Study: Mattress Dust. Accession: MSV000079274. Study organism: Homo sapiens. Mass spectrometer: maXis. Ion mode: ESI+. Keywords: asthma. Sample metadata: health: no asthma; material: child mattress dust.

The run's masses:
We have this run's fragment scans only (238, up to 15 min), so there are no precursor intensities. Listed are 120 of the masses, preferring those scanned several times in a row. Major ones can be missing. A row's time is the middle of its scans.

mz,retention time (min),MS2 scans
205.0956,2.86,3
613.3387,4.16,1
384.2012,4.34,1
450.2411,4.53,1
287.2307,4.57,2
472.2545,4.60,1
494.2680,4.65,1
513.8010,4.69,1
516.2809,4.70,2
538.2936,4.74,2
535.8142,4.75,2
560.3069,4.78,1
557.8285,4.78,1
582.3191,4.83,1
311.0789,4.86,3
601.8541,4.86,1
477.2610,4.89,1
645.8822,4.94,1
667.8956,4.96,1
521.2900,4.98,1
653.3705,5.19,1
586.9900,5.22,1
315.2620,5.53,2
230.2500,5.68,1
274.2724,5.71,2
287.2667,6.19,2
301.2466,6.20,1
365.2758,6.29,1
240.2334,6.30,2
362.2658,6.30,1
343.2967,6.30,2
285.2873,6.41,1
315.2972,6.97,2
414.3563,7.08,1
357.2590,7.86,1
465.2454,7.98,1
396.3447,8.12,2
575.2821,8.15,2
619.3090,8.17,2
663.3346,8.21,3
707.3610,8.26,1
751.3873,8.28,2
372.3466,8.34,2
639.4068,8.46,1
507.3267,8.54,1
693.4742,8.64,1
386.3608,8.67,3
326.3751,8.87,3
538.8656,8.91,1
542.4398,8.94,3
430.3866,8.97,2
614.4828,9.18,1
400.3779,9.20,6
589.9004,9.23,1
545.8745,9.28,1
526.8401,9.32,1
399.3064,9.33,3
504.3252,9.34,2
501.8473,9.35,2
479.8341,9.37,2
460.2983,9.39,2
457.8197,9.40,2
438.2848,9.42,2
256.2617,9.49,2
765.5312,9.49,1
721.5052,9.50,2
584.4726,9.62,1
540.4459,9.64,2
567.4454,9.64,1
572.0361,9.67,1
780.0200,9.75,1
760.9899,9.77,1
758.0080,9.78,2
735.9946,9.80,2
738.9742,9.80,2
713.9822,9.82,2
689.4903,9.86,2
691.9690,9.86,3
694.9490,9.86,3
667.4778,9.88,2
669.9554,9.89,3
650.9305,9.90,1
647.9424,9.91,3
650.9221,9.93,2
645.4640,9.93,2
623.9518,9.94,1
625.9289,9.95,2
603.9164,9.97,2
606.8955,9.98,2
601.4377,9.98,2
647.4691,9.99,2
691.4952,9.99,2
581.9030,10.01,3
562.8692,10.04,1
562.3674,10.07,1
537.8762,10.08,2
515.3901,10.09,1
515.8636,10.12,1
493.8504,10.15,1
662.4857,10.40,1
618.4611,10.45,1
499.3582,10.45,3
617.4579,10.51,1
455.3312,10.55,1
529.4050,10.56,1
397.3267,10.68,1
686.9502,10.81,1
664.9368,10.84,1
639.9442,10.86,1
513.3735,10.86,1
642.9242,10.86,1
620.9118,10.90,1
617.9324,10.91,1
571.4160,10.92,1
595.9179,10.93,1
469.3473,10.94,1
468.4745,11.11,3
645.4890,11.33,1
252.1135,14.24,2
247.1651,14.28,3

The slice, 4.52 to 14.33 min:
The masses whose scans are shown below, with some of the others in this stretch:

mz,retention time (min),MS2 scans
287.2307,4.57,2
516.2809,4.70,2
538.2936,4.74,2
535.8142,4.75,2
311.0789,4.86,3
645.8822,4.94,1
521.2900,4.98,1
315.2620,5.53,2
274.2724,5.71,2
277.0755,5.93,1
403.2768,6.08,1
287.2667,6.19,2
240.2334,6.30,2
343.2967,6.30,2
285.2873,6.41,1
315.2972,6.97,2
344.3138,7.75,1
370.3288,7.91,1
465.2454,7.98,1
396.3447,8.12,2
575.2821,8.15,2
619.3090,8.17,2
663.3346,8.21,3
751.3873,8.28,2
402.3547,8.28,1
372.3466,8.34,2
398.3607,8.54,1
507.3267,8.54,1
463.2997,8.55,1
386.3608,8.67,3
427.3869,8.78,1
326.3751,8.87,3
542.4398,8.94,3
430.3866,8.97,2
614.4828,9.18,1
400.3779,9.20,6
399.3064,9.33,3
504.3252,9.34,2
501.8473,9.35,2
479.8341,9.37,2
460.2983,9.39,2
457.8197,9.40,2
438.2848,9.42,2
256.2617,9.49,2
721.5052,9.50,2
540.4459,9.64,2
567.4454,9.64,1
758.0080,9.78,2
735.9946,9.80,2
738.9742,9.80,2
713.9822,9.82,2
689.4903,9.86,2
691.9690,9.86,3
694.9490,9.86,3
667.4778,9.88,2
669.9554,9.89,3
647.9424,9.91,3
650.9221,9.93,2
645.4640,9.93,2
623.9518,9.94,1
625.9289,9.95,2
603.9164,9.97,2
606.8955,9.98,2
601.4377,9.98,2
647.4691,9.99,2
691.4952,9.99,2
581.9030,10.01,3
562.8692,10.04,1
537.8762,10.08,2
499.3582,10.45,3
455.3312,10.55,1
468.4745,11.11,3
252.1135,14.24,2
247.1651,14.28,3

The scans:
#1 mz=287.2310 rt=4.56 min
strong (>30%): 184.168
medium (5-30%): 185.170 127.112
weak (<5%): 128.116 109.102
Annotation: Likely carboxymethyl-dimethyl-[3-(octanoylamino)propyl]azanium, CCCCCCCC(=O)NCCC[N+](C)(C)CC(=O)[O-] (C15H30N2O3, [M+H]+). (p = 0.82).
Ranked candidates for C15H30N2O3 [M+H]+: 0.82 carboxymethyl-dimethyl-[3-(octanoylamino)propyl]azanium, CCCCCCCC(=O)NCCC[N+](C)(C)CC(=O)[O-]; 0.18 other
Annotated peaks: 127.112 C8H15O+ from *C(=O)CCCCCCC; 184.168 C11H22NO+ from *CCCNC(=O)CCCCCCC

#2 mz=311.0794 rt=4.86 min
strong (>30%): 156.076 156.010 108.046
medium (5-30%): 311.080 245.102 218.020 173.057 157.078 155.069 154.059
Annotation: Likely Sulfadimethoxine, COc1cc(NS(=O)(=O)c2ccc(N)cc2)nc(OC)n1 (C12H14N4O4S, [M+H]+). (p = 0.78). Likely class: Benzene and substituted derivatives.
Ranked candidates for C12H14N4O4S [M+H]+: 0.78 Sulfadimethoxine, COc1cc(NS(=O)(=O)c2ccc(N)cc2)nc(OC)n1; 0.09 sulphamoprine, COc1cc(OC)nc(NS(=O)(=O)c2ccc(N)cc2)n1; 0.05 Sulfadoxine, COc1ncnc(NS(=O)(=O)c2ccc(N)cc2)c1OC; 0.08 other
Annotated peaks: 108.046 C6H6NO+; 154.059 C6H8N3O2+ from *Nc1cc(OC)nc(OC)n1; 156.010 C6H6NO2S+ from *S(=O)(=O)c1ccc(N)cc1; 156.076 C6H10N3O2+ from *Nc1cc(OC)nc(OC)n1; 173.057 C6H9N2O4+; 245.102 C12H13N4O2+ loss of H2O2S; 311.080 C12H15N4O4S+ (precursor)

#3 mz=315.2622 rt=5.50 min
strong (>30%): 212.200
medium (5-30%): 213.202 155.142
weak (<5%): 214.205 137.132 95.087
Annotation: Tentatively 2-[3-(decanoylamino)propyl-dimethylazaniumyl]acetate, CCCCCCCCCC(=O)NCCC[N+](C)(C)CC(=O)[O-] (C17H34N2O3, [M+H]+). (p = 0.54).
Ranked candidates for C17H34N2O3 [M+H]+: 0.54 2-[3-(decanoylamino)propyl-dimethylazaniumyl]acetate, CCCCCCCCCC(=O)NCCC[N+](C)(C)CC(=O)[O-]; 0.46 other
Annotated peaks: 155.142 C10H19O+; 212.200 C13H26NO+

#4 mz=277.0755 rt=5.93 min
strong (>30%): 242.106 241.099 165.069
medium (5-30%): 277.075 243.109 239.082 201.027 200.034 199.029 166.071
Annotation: Likely (2-Chlorophenyl)diphenylmethanol, OC(c1ccccc1)(c1ccccc1)c1ccccc1Cl (C19H15ClO, [M+H-H2O]+). (p = 0.76). Likely class: Triphenyl compounds.
Ranked candidates for C19H15ClO [M+H-H2O]+: 0.76 (2-Chlorophenyl)diphenylmethanol, OC(c1ccccc1)(c1ccccc1)c1ccccc1Cl; 0.24 other
Annotated peaks: 165.069 C13H9+; 199.029 C13H8Cl+ loss of C6H6; 241.099 C19H13+ loss of HCl; 277.075 C19H14Cl+ (precursor)

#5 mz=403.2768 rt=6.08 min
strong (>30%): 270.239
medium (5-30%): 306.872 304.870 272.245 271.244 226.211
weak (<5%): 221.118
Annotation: Best ion formula, uncertain: C20H39N2O6+. (p = 0.52).
Ranked candidates for C20H38N2O6 [M+H]+: 0.43 CCCCCCCCCCCC(=O)N(CCO)CCN(CC(=O)O)CC(=O)O; 0.57 other
Annotated peaks: 221.118 C13H17O3+; 270.239 C16H32NO2+

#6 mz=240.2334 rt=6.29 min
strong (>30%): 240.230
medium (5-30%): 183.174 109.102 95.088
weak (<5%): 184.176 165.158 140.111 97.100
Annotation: The ion is C15H30NO+. A better scan would help confirm this. (p = 0.94).
Annotated peaks: 97.100 C7H13+; 109.102 C8H13+; 183.174 C12H23O+ loss of C3H7N; 240.230 C15H30NO+ (precursor)

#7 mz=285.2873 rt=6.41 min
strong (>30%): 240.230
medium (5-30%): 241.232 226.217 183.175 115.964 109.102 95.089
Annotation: [M+H]+ of C17H36N2O; probably N-[3-(Dimethylamino)propyl]dodecanamide, CCCCCCCCCCCC(=O)NCCCN(C)C or a near isomer. (p = 0.90). Likely class: Fatty Acyls.
Annotated peaks: 109.102 C8H13+; 183.175 C12H23O+; 226.217 C14H28NO+ loss of C3H9N; 240.230 C15H30NO+ loss of C2H7N

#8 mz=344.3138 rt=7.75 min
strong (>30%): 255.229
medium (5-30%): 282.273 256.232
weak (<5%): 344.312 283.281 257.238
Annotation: Best ion formula, uncertain: C20H42NO3+. (p = 0.74).
Annotated peaks: 255.229 C16H31O2+ loss of C4H11NO

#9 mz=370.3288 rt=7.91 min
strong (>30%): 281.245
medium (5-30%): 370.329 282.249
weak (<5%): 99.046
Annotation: Likely formula C22H44NO3 ([M]+, ion C22H44NO3+). (p = 0.80).
Ranked candidates for C22H44NO3 [M]+: 0.19 CCCCCCC=CCCCCCCCC(=O)OCC[N+](C)(C)CCO (in silico); 0.81 other
Annotated peaks: 281.245 C18H33O2+ loss of C4H11NO; 370.329 C22H44NO3+ (precursor)

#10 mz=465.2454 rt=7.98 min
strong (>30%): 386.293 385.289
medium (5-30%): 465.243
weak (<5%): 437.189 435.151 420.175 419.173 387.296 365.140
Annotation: [M+Na]+ of C20H42O8S; a weak lead is CCCCCCCCCCCCOCCOCCOCCOCCOS(=O)(=O)O or something close to it. (p = 0.66).
Annotated peaks: 385.289 C20H42NaO5+ loss of SO3

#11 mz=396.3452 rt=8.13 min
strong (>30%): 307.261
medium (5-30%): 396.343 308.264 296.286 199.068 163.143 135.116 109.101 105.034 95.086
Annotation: Best ion formula, uncertain: C24H46NO3+. (p = 0.63).
Ranked candidates for C24H46NO3 [M]+: 0.16 CCCCCC=CCC=CCCCCCCCC(=O)OCC[N+](C)(C)CCO (in silico); 0.84 other
Annotated peaks: 95.086 C7H11+; 105.034 C7H5O+; 109.101 C8H13+; 135.116 C10H15+; 307.261 C20H35O2+ loss of C4H11NO; 396.343 C24H46NO3+ (precursor)

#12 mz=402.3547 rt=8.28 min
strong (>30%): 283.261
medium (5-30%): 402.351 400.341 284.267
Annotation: [M]+ of C23H48NO4; a weak lead is 2-hexadecanoyloxyethyl-bis(2-hydroxyethyl)-methylazanium, CCCCCCCCCCCCCCCC(=O)OCC[N+](C)(CCO)CCO or something close to it. A better scan would help confirm this. (p = 0.64).
Annotated peaks: 283.261 C18H35O2+

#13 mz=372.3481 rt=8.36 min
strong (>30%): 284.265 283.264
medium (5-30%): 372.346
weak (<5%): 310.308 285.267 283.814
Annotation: [M]+ of C22H46NO3; a weak lead is 2-hexadecanoyloxyethyl-(2-hydroxyethyl)-dimethylazanium, CCCCCCCCCCCCCCCC(=O)OCC[N+](C)(C)CCO or something close to it. (p = 0.63). Likely class: Organonitrogen compounds.
Annotated peaks: 283.264 C18H35O2+ loss of C4H11NO; 372.346 C22H46NO3+ (precursor)

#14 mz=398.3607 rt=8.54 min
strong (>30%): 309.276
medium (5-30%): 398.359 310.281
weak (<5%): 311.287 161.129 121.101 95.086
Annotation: [M]+ of C24H48NO3; a weak lead is CCCCCCCCC=CCCCCCCCC(=O)OCC[N+](C)(C)CCO or something close to it. (p = 0.58). Likely class: Fatty Acyls.
Annotated peaks: 309.276 C20H37O2+ loss of C4H11NO; 398.359 C24H48NO3+ (precursor)

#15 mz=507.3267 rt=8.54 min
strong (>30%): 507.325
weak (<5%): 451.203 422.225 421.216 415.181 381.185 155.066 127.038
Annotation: Best ion formula, uncertain: C29H47O7+. A better scan would help confirm this.

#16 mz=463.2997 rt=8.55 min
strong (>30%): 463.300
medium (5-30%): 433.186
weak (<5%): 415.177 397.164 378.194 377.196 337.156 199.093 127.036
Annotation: Best ion formula, uncertain: C25H44NaO6+. This ion alone may not settle the call.

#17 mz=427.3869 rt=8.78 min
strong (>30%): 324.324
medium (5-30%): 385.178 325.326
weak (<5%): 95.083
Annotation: [M+H]+ of C25H50N2O3; a weak lead is carboxymethyl-dimethyl-[3-(octadecanoylamino)propyl]azanium, CCCCCCCCCCCCCCCCCC(=O)NCCC[N+](C)(C)CC(=O)[O-] or something close to it. (p = 0.61).
Annotated peaks: 324.324 C21H42NO+

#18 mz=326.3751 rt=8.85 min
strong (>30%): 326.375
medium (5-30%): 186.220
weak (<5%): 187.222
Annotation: [M]+ of C22H48N; a weak lead is Didecyl-dimethylammonium, CCCCCCCCCC[N+](C)(C)CCCCCCCCCC or something close to it. (p = 0.62). Likely class: Organonitrogen compounds. A better scan would help confirm this.
Annotated peaks: 186.220 C12H28N+; 326.375 C22H48N+ (precursor)

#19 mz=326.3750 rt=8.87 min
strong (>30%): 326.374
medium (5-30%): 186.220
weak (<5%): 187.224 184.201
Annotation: [M]+ of C22H48N; a weak lead is Didecyl-dimethylammonium, CCCCCCCCCC[N+](C)(C)CCCCCCCCCC or something close to it. (p = 0.59). Likely class: Organonitrogen compounds. A better scan would help confirm this.
Annotated peaks: 186.220 C12H28N+; 326.374 C22H48N+ (precursor)

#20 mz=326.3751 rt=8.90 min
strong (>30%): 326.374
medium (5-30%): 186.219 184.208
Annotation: [M]+ of C22H48N; a weak lead is Didecyl-dimethylammonium, CCCCCCCCCC[N+](C)(C)CCCCCCCCCC or something close to it. (p = 0.59). Likely class: Organonitrogen compounds. A better scan would help confirm this.
Annotated peaks: 184.208 C12H26N+; 186.219 C12H28N+; 326.374 C22H48N+ (precursor)

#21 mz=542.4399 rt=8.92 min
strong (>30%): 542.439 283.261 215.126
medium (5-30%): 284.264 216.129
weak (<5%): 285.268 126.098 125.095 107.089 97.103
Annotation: Best ion formula, uncertain: C31H60NO6+. (p = 0.67).
Ranked candidates for C31H60NO6 [M]+: 0.15 CCCCCCCCCCCCCCCC(=O)OCC[N+](C)(C)CCOC(=O)CCCCCCCC(=O)O (in silico); 0.85 other
Annotated peaks: 215.126 C11H19O4+; 283.261 C18H35O2+; 542.439 C31H60NO6+ (precursor)

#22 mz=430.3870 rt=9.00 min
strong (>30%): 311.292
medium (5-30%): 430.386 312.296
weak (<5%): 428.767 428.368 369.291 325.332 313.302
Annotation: [M]+ of C25H52NO4; a weak lead is bis(2-hydroxyethyl)-methyl-(2-octadecanoyloxyethyl)azanium, CCCCCCCCCCCCCCCCCC(=O)OCC[N+](C)(CCO)CCO or something close to it. (p = 0.62).
Annotated peaks: 311.292 C20H39O2+; 430.386 C25H52NO4+ (precursor)

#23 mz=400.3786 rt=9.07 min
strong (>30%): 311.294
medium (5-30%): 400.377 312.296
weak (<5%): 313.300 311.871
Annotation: [M]+ of C24H50NO3; a weak lead is 2-hydroxyethyl-dimethyl-(2-octadecanoyloxyethyl)azanium, CCCCCCCCCCCCCCCCCC(=O)OCC[N+](C)(C)CCO or something close to it. (p = 0.59).
Annotated peaks: 311.294 C20H39O2+ loss of C4H11NO; 400.377 C24H50NO3+ (precursor)

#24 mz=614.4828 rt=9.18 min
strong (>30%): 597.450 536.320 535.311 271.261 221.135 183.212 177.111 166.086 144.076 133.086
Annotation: Best ion formula, uncertain: C31H68NO10+. (p = 0.60).
Annotated peaks: 183.212 C13H27+; 221.135 C17H17+; 271.261 C17H35O2+; 597.450 C31H65O10+ loss of NH3

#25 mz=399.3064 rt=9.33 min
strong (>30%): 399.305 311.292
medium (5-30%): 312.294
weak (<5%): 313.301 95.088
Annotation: [M+Na]+ of C21H44O5; a weak lead is 2-[2-[2-(2-tridecan-7-yloxyethoxy)ethoxy]ethoxy]ethanol, CCCCCCC(CCCCCC)OCCOCCOCCOCCO or something close to it. (p = 0.52). Likely class: Organooxygen compounds. This ion alone may not settle the call.
Annotated peaks: 311.292 C20H39O2+; 399.305 C21H44NaO5+ (precursor)

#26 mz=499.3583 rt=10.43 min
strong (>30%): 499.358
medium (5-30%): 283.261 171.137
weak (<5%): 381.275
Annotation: Likely formula C26H52O7 ([M+Na]+, ion C26H52NaO7+). (p = 0.74). Likely class: Fatty Acyls. A better scan would help confirm this.
Ranked candidates for C26H52O7 [M+Na]+: 0.33 CCCCCCCCCCCCCCCC(=O)OCCOCCOCCOCCOCCO; 0.05 CCCCCCCCOCCOCCOCCOCCOCCOC(=O)CCCCCCC; 0.62 other
Annotated peaks: 171.137 C10H19O2+; 283.261 C18H35O2+; 499.358 C26H52NaO7+ (precursor)

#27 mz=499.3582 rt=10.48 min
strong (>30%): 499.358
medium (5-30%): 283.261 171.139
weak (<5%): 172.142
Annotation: Likely formula C26H52O7 ([M+Na]+, ion C26H52NaO7+). (p = 0.74). Likely class: Fatty Acyls. A better scan would help confirm this.
Ranked candidates for C26H52O7 [M+Na]+: 0.33 CCCCCCCCCCCCCCCC(=O)OCCOCCOCCOCCOCCO; 0.05 CCCCCCCCOCCOCCOCCOCCOCCOC(=O)CCCCCCC; 0.62 other
Annotated peaks: 171.139 C10H19O2+; 283.261 C18H35O2+; 499.358 C26H52NaO7+ (precursor)

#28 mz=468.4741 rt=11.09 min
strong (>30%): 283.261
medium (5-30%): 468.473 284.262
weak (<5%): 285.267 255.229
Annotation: Likely formula C30H62NO2 ([M]+, ion C30H62NO2+). (p = 0.83). Likely class: Fatty Acyls.
Ranked candidates for C30H62NO2 [M]+: 0.12 CCCCCCCCCCCCCCCC(=O)OCC[N+](C)(C)CCCCCCCCCC (in silico); 0.11 tributyl(2-hexadecanoyloxyethyl)azanium, CCCCCCCCCCCCCCCC(=O)OCC[N+](CCCC)(CCCC)CCCC; 0.77 other
Annotated peaks: 283.261 C18H35O2+; 468.473 C30H62NO2+ (precursor)

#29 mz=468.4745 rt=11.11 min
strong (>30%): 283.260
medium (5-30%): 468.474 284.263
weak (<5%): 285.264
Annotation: Likely formula C30H62NO2 ([M]+, ion C30H62NO2+). (p = 0.83). Likely class: Fatty Acyls.
Ranked candidates for C30H62NO2 [M]+: 0.12 CCCCCCCCCCCCCCCC(=O)OCC[N+](C)(C)CCCCCCCCCC (in silico); 0.11 tributyl(2-hexadecanoyloxyethyl)azanium, CCCCCCCCCCCCCCCC(=O)OCC[N+](CCCC)(CCCC)CCCC; 0.77 other
Annotated peaks: 283.260 C18H35O2+; 468.474 C30H62NO2+ (precursor)

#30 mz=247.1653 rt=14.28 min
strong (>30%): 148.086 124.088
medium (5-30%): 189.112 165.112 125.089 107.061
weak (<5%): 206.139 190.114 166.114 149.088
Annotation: Best ion formula, uncertain: C12H19N6+. (p = 0.74).
Annotated peaks: 107.061 C6H7N2+; 124.088 C6H10N3+; 148.086 C8H10N3+ loss of C4H9N3; 165.112 C8H13N4+ loss of C4H6N2; 189.112 C10H13N4+ loss of C2H6N2

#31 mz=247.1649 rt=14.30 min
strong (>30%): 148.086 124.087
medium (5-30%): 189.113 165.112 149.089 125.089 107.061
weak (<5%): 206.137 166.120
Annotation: Best ion formula, uncertain: C12H19N6+. (p = 0.74).
Annotated peaks: 107.061 C6H7N2+; 124.087 C6H10N3+; 148.086 C8H10N3+ loss of C4H9N3; 165.112 C8H13N4+ loss of C4H6N2; 189.113 C10H13N4+ loss of C2H6N2

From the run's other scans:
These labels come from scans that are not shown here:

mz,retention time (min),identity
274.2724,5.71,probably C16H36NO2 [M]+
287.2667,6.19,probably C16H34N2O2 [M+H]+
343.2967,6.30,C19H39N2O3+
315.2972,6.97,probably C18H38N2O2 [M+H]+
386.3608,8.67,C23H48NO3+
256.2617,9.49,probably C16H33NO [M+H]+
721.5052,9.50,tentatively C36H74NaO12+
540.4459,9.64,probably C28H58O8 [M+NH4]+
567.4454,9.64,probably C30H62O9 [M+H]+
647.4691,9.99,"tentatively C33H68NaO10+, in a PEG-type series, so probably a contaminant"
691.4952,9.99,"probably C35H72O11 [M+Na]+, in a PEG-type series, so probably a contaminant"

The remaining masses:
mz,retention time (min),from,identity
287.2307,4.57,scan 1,"likely carboxymethyl-dimethyl-[3-(octanoylamino)propyl]azanium, C15H30N2O3 [M+H]+, usually a lab contaminant"
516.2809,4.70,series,"probably a PEG-type polymer or detergent, in a series 44.026 Da apart in neutral mass"
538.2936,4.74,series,"probably a PEG-type polymer or detergent, in a series 44.026 Da apart in neutral mass"
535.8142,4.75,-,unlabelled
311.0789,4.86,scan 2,"likely Sulfadimethoxine, C12H14N4O4S [M+H]+, often an added standard"
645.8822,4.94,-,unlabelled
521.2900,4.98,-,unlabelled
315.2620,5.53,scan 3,"tentatively 2-[3-(decanoylamino)propyl-dimethylazaniumyl]acetate, C17H34N2O3 [M+H]+, usually a lab contaminant"
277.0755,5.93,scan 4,"likely (2-Chlorophenyl)diphenylmethanol, C19H15ClO [M+H-H2O]+"
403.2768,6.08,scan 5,tentatively C20H39N2O6+
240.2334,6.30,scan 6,probably C15H30NO+
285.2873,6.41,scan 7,"likely N-[3-(Dimethylamino)propyl]dodecanamide or an isomer, C17H36N2O [M+H]+, usually a lab contaminant"
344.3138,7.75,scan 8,tentatively C20H42NO3+
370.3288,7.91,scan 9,probably C22H44NO3 [M]+
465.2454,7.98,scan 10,"tentatively CCCCCCCCCCCCOCCOCCOCCOCCOS(=O)(=O)O or an isomer, C20H42O8S [M+Na]+, usually a lab contaminant"
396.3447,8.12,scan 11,tentatively C24H46NO3+
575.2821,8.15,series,"probably a PEG-type polymer or detergent, in a series 44.026 Da apart in neutral mass"
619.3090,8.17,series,"probably a PEG-type polymer or detergent, in a series 44.026 Da apart in neutral mass"
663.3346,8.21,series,"probably a PEG-type polymer or detergent, in a series 44.026 Da apart in neutral mass"
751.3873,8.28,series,"probably a PEG-type polymer or detergent, in a series 44.026 Da apart in neutral mass"
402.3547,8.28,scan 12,"tentatively 2-hexadecanoyloxyethyl-bis(2-hydroxyethyl)-methylazanium or an isomer, C23H48NO4 [M]+, usually a lab contaminant"
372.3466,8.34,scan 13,"tentatively 2-hexadecanoyloxyethyl-(2-hydroxyethyl)-dimethylazanium or an isomer, C22H46NO3 [M]+"
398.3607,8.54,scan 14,"tentatively CCCCCCCCC=CCCCCCCCC(=O)OCC[N+](C)(C)CCO or an isomer, C24H48NO3 [M]+, usually a lab contaminant"
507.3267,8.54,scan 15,tentatively C29H47O7+
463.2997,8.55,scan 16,tentatively C25H44NaO6+
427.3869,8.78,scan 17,"tentatively carboxymethyl-dimethyl-[3-(octadecanoylamino)propyl]azanium or an isomer, C25H50N2O3 [M+H]+, usually a lab contaminant"
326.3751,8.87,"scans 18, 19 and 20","tentatively Didecyl-dimethylammonium or an isomer, C22H48N [M]+, usually a lab contaminant"
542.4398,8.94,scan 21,tentatively C31H60NO6+
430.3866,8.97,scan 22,"tentatively bis(2-hydroxyethyl)-methyl-(2-octadecanoyloxyethyl)azanium or an isomer, C25H52NO4 [M]+, usually a lab contaminant"
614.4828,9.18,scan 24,tentatively C31H68NO10+
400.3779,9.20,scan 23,"tentatively 2-hydroxyethyl-dimethyl-(2-octadecanoyloxyethyl)azanium or an isomer, C24H50NO3 [M]+, usually a lab contaminant"
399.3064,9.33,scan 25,"tentatively 2-[2-[2-(2-tridecan-7-yloxyethoxy)ethoxy]ethoxy]ethanol or an isomer, C21H44O5 [M+Na]+, usually a lab contaminant"
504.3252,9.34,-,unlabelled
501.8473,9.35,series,"probably a PEG-type polymer or detergent, in a series 44.026 Da apart in neutral mass"
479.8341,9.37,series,"probably a PEG-type polymer or detergent, in a series 44.026 Da apart in neutral mass"
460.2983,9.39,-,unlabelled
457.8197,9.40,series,"probably a PEG-type polymer or detergent, in a series 44.026 Da apart in neutral mass"
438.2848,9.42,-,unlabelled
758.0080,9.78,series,"probably a PEG-type polymer or detergent, in a series 44.026 Da apart in neutral mass"
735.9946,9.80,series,"probably a PEG-type polymer or detergent, in a series 44.026 Da apart in neutral mass"
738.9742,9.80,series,"probably a PEG-type polymer or detergent, in a series 44.026 Da apart in neutral mass"
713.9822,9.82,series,"probably a PEG-type polymer or detergent, in a series 44.026 Da apart in neutral mass"
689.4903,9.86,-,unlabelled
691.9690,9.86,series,"probably a PEG-type polymer or detergent, in a series 44.026 Da apart in neutral mass"
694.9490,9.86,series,"probably a PEG-type polymer or detergent, in a series 44.026 Da apart in neutral mass"
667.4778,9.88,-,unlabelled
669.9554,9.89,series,"probably a PEG-type polymer or detergent, in a series 44.026 Da apart in neutral mass"
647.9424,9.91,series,"probably a PEG-type polymer or detergent, in a series 44.026 Da apart in neutral mass"
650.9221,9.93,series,"probably a PEG-type polymer or detergent, in a series 44.026 Da apart in neutral mass"
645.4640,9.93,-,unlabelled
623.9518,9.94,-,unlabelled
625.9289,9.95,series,"probably a PEG-type polymer or detergent, in a series 44.026 Da apart in neutral mass"
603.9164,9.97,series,"probably a PEG-type polymer or detergent, in a series 44.026 Da apart in neutral mass"
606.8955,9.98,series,"probably a PEG-type polymer or detergent, in a series 44.026 Da apart in neutral mass"
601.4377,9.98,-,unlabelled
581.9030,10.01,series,"probably a PEG-type polymer or detergent, in a series 44.026 Da apart in neutral mass"
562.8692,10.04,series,"probably a PEG-type polymer or detergent, in a series 44.026 Da apart in neutral mass"
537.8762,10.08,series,"probably a PEG-type polymer or detergent, in a series 44.026 Da apart in neutral mass"
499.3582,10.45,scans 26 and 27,probably C26H52O7 [M+Na]+
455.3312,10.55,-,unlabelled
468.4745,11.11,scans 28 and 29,probably C30H62NO2 [M]+
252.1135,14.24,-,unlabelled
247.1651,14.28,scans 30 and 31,tentatively C12H19N6+